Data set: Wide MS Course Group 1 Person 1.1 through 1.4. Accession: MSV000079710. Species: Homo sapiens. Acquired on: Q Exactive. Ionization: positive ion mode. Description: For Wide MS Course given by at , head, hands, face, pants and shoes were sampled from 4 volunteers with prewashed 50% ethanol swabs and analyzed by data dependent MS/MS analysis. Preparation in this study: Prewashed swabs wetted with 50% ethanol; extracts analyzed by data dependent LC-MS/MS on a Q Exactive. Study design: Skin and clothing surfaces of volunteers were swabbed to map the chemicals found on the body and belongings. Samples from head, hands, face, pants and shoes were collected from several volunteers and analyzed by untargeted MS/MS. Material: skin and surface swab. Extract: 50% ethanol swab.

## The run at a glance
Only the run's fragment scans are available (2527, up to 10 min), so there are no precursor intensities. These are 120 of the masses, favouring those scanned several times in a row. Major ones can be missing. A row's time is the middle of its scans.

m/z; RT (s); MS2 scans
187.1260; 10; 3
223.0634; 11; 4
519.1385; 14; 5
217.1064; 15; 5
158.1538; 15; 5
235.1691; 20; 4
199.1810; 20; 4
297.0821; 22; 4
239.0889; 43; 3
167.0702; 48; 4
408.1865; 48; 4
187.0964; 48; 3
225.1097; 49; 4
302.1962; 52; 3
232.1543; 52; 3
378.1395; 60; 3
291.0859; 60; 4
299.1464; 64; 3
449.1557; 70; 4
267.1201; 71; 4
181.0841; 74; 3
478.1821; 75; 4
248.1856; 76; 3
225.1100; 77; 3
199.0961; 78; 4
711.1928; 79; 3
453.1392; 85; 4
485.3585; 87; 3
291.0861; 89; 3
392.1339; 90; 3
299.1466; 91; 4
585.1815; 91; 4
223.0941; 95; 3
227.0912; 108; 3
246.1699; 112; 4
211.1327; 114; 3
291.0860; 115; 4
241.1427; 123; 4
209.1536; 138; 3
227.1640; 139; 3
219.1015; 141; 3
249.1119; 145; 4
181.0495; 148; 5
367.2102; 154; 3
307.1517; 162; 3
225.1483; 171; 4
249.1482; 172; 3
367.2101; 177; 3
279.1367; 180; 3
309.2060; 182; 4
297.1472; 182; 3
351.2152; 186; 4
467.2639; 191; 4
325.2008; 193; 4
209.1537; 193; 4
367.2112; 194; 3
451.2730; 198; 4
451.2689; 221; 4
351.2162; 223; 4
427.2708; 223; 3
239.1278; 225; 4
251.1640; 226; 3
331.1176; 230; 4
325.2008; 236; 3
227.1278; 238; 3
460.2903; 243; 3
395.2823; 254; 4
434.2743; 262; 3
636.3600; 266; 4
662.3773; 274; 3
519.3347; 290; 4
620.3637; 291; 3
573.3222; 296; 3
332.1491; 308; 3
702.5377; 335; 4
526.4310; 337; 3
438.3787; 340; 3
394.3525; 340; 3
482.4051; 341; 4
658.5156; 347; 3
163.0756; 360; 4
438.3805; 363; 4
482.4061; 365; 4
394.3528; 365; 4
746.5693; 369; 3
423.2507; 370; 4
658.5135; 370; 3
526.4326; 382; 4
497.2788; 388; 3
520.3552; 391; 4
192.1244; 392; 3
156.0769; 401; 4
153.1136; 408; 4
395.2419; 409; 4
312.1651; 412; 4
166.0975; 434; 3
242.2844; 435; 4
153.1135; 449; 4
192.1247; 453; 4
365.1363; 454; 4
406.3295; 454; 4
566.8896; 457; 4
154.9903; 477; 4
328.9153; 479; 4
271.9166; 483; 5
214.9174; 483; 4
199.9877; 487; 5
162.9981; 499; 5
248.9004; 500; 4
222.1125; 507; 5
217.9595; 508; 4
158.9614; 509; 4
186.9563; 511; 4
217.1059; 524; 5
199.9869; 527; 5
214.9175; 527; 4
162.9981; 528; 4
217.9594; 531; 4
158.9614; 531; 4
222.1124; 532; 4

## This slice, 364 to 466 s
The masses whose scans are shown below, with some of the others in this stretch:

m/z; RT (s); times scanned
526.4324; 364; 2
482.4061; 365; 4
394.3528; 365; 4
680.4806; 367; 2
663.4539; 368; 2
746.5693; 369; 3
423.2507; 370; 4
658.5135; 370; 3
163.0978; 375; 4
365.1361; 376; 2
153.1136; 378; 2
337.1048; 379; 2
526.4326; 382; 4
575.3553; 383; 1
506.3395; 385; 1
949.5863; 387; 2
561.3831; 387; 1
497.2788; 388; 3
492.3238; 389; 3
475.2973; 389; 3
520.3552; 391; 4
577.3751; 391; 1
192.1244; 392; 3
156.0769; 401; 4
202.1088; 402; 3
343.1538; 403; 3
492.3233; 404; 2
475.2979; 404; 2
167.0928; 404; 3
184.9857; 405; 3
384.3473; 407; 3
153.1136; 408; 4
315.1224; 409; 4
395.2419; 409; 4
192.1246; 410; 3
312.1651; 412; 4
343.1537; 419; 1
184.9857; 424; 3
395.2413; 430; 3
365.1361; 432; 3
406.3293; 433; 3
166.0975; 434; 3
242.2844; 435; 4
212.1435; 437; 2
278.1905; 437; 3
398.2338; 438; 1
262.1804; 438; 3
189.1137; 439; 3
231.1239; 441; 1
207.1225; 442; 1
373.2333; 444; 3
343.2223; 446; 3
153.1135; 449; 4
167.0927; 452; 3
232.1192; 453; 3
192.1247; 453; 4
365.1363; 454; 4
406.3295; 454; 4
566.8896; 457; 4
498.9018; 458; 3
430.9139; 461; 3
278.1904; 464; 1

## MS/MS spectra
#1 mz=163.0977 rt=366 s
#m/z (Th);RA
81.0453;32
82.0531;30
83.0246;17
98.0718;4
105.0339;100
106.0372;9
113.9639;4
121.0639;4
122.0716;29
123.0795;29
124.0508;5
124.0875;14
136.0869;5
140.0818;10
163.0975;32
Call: The ion is C8H11N4+.
Fragment ions: 81.0453 C4H5N2+ loss of C4H6N2; 98.0718 C4H8N3+ loss of C4H3N; 122.0716 C6H8N3+ loss of C2H3N; 124.0875 C6H10N3+ loss of C2HN; 136.0869 C7H10N3+ loss of HCN; 163.0975 C8H11N4+ precursor

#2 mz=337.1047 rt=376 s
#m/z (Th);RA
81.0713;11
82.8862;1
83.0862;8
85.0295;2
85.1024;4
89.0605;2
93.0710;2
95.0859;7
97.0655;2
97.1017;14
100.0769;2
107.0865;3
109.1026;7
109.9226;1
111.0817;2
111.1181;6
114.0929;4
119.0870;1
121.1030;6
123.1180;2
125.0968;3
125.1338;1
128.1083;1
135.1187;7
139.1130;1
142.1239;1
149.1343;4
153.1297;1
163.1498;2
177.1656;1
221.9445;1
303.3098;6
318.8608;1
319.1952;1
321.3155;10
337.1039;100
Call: The ion is C18H18NaO5+. Another ion of the same compound would help confirm this.

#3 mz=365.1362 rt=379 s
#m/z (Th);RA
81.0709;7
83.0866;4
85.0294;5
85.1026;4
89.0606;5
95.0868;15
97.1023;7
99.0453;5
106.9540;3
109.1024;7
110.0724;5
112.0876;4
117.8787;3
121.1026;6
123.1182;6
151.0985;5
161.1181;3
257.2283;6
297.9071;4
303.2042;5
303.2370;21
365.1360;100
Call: The ion is C20H22NaO5+. Another ion of the same compound would help confirm this.

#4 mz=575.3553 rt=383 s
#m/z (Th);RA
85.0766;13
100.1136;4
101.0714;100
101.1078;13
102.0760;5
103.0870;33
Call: Small ions: 103.0870 C4H11N2O+, 101.1078 C5H13N2+, 101.0714 C4H9N2O+, 85.0766 C4H9N2+. Tentative formulas, best first: C29H47N6O6+ 0.10. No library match.

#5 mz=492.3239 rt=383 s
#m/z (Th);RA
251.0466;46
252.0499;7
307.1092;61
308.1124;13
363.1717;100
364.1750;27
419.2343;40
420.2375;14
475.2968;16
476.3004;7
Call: [M+NH4]+ of C28H43O4P; best candidate, uncertain: bis(2,4-ditert-butylphenyl) hydrogen phosphate, CC(C)(C)c1ccc(OP(=O)(O)Oc2ccc(C(C)(C)C)cc2C(C)(C)C)c(C(C)(C)C)c1. Class: Organic phosphoric acids and derivatives.
Fragment ions: 251.0466 C12H12O4P+; 307.1092 C16H20O4P+; 363.1717 C20H28O4P+; 419.2343 C24H36O4P+ loss of C4H11N; 475.2968 C28H44O4P+ loss of NH3
Candidates for C28H43O4P [M+NH4]+, with the chance of each: bis(2,4-ditert-butylphenyl) hydrogen phosphate, CC(C)(C)c1ccc(OP(=O)(O)Oc2ccc(C(C)(C)C)cc2C(C)(C)C)c(C(C)(C)C)c1 0.64; bis(2,6-ditert-butylphenyl) hydrogen phosphate, CC(C)(C)c1cccc(C(C)(C)C)c1OP(=O)(O)Oc1c(C(C)(C)C)cccc1C(C)(C)C 0.04; bis(3,5-ditert-butylphenyl) hydrogen phosphate, CC(C)(C)c1cc(OP(=O)(O)Oc2cc(C(C)(C)C)cc(C(C)(C)C)c2)cc(C(C)(C)C)c1 0.03; not listed 0.29

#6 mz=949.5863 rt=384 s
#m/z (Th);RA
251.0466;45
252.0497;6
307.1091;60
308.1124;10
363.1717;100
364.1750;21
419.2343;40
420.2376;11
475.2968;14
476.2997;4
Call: Elutes with scan 5, and the two masses fit one molecule, C28H43O4P, as [M+NH4]+ there and [2M+H]+ here. So this ion is probably C56H87O8P2+.
Fragment ions: 251.0466 C12H12O4P+; 307.1091 C16H20O4P+; 363.1717 C20H28O4P+; 419.2343 C24H36O4P+

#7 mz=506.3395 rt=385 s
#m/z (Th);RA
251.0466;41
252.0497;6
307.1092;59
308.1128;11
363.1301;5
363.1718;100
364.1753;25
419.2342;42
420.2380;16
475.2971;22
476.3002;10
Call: Neutral losses: CH5N to 475.2971. Tentative formulas, best first: C29H49NO4P+ 0.75. Top candidate: [M+H]+ of C29H48NO4P. Under C29H49NO4P+: fragment formulas: 475.2971 C28H44O4P+, 419.2342 C24H36O4P+, 363.1718 C20H28O4P+, 307.1092 C16H20O4P+, 251.0466 C12H12O4P+. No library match.

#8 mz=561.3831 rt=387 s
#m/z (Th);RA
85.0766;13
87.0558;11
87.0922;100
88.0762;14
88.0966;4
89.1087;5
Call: Small ions: 88.0762 C4H10NO+, 87.0922 C4H11N2+, 87.0558 C3H7N2O+, 85.0766 C4H9N2+. Tentative formulas, best first: C39H49N2O+ 0.40. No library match.

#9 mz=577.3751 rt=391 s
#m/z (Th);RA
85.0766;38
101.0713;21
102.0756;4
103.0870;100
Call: Small ions: 103.0870 C4H11N2O+, 101.0713 C4H9N2O+, 85.0766 C4H9N2+. No formula scored well. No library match.

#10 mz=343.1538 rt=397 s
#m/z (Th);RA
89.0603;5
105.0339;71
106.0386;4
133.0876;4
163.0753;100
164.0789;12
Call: [M+H]+ of C20H22O5; best candidate, uncertain: Di(propylene glycol) dibenzoate, CC(COCC(C)OC(=O)c1ccccc1)OC(=O)c1ccccc1. Class: Benzene and substituted derivatives.
Fragment ions: 105.0339 C7H5O+; 163.0753 C10H11O2+
Candidates for C20H22O5 [M+H]+, with the chance of each: Di(propylene glycol) dibenzoate, CC(COCC(C)OC(=O)c1ccccc1)OC(=O)c1ccccc1 0.61; 2-(2-benzoyloxypropoxy)propyl benzoate, CC(COC(=O)c1ccccc1)OCC(C)OC(=O)c1ccccc1 0.11; 3-(3-benzoyloxypropoxy)propyl benzoate, O=C(OCCCOCCCOC(=O)c1ccccc1)c1ccccc1 0.10; 2-(1-benzoyloxypropan-2-yloxy)propyl benzoate, CC(COC(=O)c1ccccc1)OC(C)COC(=O)c1ccccc1 0.09; not listed 0.09

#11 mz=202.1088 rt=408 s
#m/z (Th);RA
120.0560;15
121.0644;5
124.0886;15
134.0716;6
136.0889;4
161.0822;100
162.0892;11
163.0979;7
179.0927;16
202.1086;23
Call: Tentative composition C10H12N5+. Another ion of the same compound would help confirm this.
Fragment ions: 120.0560 C6H6N3+ loss of C4H6N2; 134.0716 C7H8N3+ loss of C3H4N2; 161.0822 C8H9N4+ loss of C2H3N; 162.0892 C8H10N4+•; 163.0979 C8H11N4+ loss of C2HN; 202.1086 C10H12N5+ precursor

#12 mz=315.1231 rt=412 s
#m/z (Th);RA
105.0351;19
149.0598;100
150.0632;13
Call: Tentative composition C18H19O5+. Another ion of the same compound would help confirm this.
Fragment ions: 149.0598 C9H9O2+

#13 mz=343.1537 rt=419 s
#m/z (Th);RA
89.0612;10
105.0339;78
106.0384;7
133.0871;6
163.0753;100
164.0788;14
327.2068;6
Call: Tentative formulas, best first: C20H23O5+ 0.84. Under C20H23O5+: assigned product ions: 163.0753 C10H11O2+, 105.0339 C7H5O+. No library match.

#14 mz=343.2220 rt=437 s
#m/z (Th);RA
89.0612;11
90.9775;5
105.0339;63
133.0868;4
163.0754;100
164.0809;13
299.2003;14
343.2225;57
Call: Tentative formulas, best first: C17H31N2O5+ 0.19. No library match.

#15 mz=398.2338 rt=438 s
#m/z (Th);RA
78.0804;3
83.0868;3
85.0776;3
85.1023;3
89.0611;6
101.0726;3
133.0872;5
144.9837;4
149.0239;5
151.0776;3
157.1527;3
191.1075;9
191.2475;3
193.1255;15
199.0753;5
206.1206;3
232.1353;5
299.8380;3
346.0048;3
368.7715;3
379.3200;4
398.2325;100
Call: Tentative composition C24H32NO4+. This scan alone may not settle the call.

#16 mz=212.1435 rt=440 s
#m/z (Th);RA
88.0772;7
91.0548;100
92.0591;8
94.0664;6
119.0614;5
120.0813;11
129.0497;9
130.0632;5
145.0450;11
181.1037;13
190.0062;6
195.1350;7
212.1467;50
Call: [M+H]+ of C15H17N, probably dibemethine, CN(Cc1ccccc1)Cc1ccccc1. This scan alone may not settle the call.
Fragment ions: 91.0548 C7H7+ benzyl/tropylium; 120.0813 C8H10N+ (piece *N(C)Cc1ccccc1)
Candidates for C15H17N [M+H]+, with the chance of each: dibemethine, CN(Cc1ccccc1)Cc1ccccc1 0.72; not listed 0.28

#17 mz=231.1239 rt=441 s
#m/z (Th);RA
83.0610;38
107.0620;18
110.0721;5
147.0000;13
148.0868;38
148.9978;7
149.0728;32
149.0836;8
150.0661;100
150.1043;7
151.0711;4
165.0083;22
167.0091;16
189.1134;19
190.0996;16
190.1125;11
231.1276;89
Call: Neutral losses: C2H2O to 189.1134. Tentative formulas, best first: C12H15N4O+ 0.64. Top candidate: [M+H]+ of C12H14N4O. Under C12H15N4O+: assigned ions: 189.1134 C10H13N4+, 150.0661 C7H8N3O+, 148.0868 C8H10N3+, 110.0721 C5H8N3+, 83.0610 C4H7N2+. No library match.

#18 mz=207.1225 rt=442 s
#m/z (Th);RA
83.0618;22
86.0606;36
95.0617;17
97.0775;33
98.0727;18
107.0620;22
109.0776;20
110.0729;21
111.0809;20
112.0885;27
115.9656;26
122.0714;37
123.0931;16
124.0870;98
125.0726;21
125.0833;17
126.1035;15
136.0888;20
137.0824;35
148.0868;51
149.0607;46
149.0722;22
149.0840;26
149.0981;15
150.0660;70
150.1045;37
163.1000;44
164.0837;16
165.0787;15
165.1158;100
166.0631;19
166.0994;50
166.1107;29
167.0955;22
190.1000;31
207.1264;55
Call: Small ions: 148.0868 C8H10N3+, 137.0824 C6H9N4+, 124.0870 C6H10N3+, 122.0714 C6H8N3+, 86.0606 C4H8NO+. No formula scored well. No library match.

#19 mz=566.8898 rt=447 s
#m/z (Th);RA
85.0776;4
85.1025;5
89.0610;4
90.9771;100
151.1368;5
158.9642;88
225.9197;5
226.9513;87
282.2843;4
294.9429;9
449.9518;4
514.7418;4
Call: Likely salt cluster ion.

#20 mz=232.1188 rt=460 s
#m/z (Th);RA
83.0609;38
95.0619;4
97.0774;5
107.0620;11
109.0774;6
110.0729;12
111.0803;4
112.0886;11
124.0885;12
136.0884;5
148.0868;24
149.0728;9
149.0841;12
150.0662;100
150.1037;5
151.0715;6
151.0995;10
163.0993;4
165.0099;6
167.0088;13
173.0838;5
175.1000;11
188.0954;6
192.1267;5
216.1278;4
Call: Tentative composition C11H14N5O+. Another ion of the same compound would help confirm this.
Fragment ions: 83.0609 C4H7N2+; 111.0803 C7H11O+; 148.0868 C8H10N3+ loss of C3H4N2O; 149.0841 C9H11NO+•; 150.0662 C7H8N3O+ loss of C4H6N2

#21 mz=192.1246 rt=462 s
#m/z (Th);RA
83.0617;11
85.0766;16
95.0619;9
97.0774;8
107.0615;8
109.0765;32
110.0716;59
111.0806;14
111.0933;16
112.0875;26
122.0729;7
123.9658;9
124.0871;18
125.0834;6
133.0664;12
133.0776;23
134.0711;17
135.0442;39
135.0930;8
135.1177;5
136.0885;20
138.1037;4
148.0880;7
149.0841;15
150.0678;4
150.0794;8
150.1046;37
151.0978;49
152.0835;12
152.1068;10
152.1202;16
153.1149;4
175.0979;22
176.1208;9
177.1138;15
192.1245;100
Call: The ion is C9H14N5+. Another ion of the same compound would help confirm this.

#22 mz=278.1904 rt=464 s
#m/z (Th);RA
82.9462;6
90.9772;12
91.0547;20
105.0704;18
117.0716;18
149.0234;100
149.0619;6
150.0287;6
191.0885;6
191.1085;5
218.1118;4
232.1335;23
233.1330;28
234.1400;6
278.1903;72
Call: The ion is C20H24N+.

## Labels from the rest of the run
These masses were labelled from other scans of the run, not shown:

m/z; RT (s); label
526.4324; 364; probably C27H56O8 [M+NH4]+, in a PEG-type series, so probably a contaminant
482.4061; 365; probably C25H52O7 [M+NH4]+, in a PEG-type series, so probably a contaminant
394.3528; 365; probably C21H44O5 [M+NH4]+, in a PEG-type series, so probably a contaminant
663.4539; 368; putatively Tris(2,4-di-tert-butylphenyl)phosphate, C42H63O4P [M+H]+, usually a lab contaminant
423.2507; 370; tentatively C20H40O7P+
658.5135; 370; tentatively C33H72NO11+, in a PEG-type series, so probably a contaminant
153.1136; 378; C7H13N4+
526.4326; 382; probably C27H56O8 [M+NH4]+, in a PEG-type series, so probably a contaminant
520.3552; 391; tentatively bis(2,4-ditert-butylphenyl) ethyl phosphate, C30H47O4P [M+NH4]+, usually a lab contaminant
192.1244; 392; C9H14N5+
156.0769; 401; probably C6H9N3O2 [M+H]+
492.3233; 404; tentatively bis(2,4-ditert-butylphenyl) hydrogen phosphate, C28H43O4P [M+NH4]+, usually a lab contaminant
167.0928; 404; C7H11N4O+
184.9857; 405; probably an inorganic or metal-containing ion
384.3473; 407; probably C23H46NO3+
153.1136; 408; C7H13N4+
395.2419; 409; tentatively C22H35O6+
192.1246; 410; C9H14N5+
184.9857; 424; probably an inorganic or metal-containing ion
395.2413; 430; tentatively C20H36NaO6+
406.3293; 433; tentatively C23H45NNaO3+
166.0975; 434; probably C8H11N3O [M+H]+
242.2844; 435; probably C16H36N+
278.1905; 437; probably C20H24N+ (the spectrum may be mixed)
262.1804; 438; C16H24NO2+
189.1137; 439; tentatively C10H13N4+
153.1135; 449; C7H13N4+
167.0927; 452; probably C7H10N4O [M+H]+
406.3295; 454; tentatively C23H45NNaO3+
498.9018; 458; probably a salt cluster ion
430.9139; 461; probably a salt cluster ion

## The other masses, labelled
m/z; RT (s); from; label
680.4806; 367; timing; probably [M+NH4]+ of the molecule that gives 663.4539 (putatively Tris(2,4-di-tert-butylphenyl)phosphate), usually a lab contaminant
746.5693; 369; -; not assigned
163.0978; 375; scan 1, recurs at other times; C8H11N4+ (perhaps background, or a peak's tail)
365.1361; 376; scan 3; probably C20H22NaO5+
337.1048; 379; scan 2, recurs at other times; probably C18H18NaO5+ (perhaps background, or a peak's tail)
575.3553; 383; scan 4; not assigned
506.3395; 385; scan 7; not assigned
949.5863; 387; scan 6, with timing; probably [2M+H]+ of the molecule that gives 492.3238 (C28H43O4P), usually a lab contaminant
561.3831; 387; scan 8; not assigned
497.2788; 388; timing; probably [M+Na]+ of the molecule that gives 492.3238 (C28H43O4P), usually a lab contaminant
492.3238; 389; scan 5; tentatively bis(2,4-ditert-butylphenyl) hydrogen phosphate, C28H43O4P [M+NH4]+, usually a lab contaminant
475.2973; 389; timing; probably [M+H]+ of the molecule that gives 492.3238 (C28H43O4P), usually a lab contaminant
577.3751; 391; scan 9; not assigned
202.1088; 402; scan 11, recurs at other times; tentatively C10H12N5+ (perhaps background, or a peak's tail)
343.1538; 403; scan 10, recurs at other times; tentatively Di(propylene glycol) dibenzoate, C20H22O5 [M+H]+, usually a lab contaminant (perhaps background, or a peak's tail)
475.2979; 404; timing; probably [M+H]+ of the molecule that gives 492.3233 (C28H43O4P), usually a lab contaminant
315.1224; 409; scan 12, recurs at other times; tentatively C18H19O5+ (perhaps background, or a peak's tail)
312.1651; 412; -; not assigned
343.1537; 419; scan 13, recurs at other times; not assigned (perhaps background, or a peak's tail)
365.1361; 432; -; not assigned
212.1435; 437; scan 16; likely dibemethine, C15H17N [M+H]+
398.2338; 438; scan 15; tentatively C24H32NO4+
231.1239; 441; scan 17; not assigned
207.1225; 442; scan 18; not assigned
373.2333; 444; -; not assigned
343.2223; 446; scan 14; not assigned
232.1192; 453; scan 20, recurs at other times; tentatively C11H14N5O+ (perhaps background, or a peak's tail)
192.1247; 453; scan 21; probably C9H14N5+
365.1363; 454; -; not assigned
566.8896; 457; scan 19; probably a salt cluster ion
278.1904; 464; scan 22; probably C20H24N+

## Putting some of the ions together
- At 368 s, 2 masses probably come from one molecule, putatively Tris(2,4-di-tert-butylphenyl)phosphate (C42H63O4P), usually a lab contaminant: 663.4539 [M+H]+ and 680.4806 [M+NH4]+.
- At 389 s, 4 masses probably come from one molecule, tentatively bis(2,4-ditert-butylphenyl) hydrogen phosphate (C28H43O4P), usually a lab contaminant: 492.3238 [M+NH4]+, 475.2973 [M+H]+, 497.2788 [M+Na]+ and 949.5863 [2M+H]+.
- At 404 s, 2 masses probably come from one molecule, tentatively bis(2,4-ditert-butylphenyl) hydrogen phosphate (C28H43O4P), usually a lab contaminant: 492.3233 [M+NH4]+ and 475.2979 [M+H]+.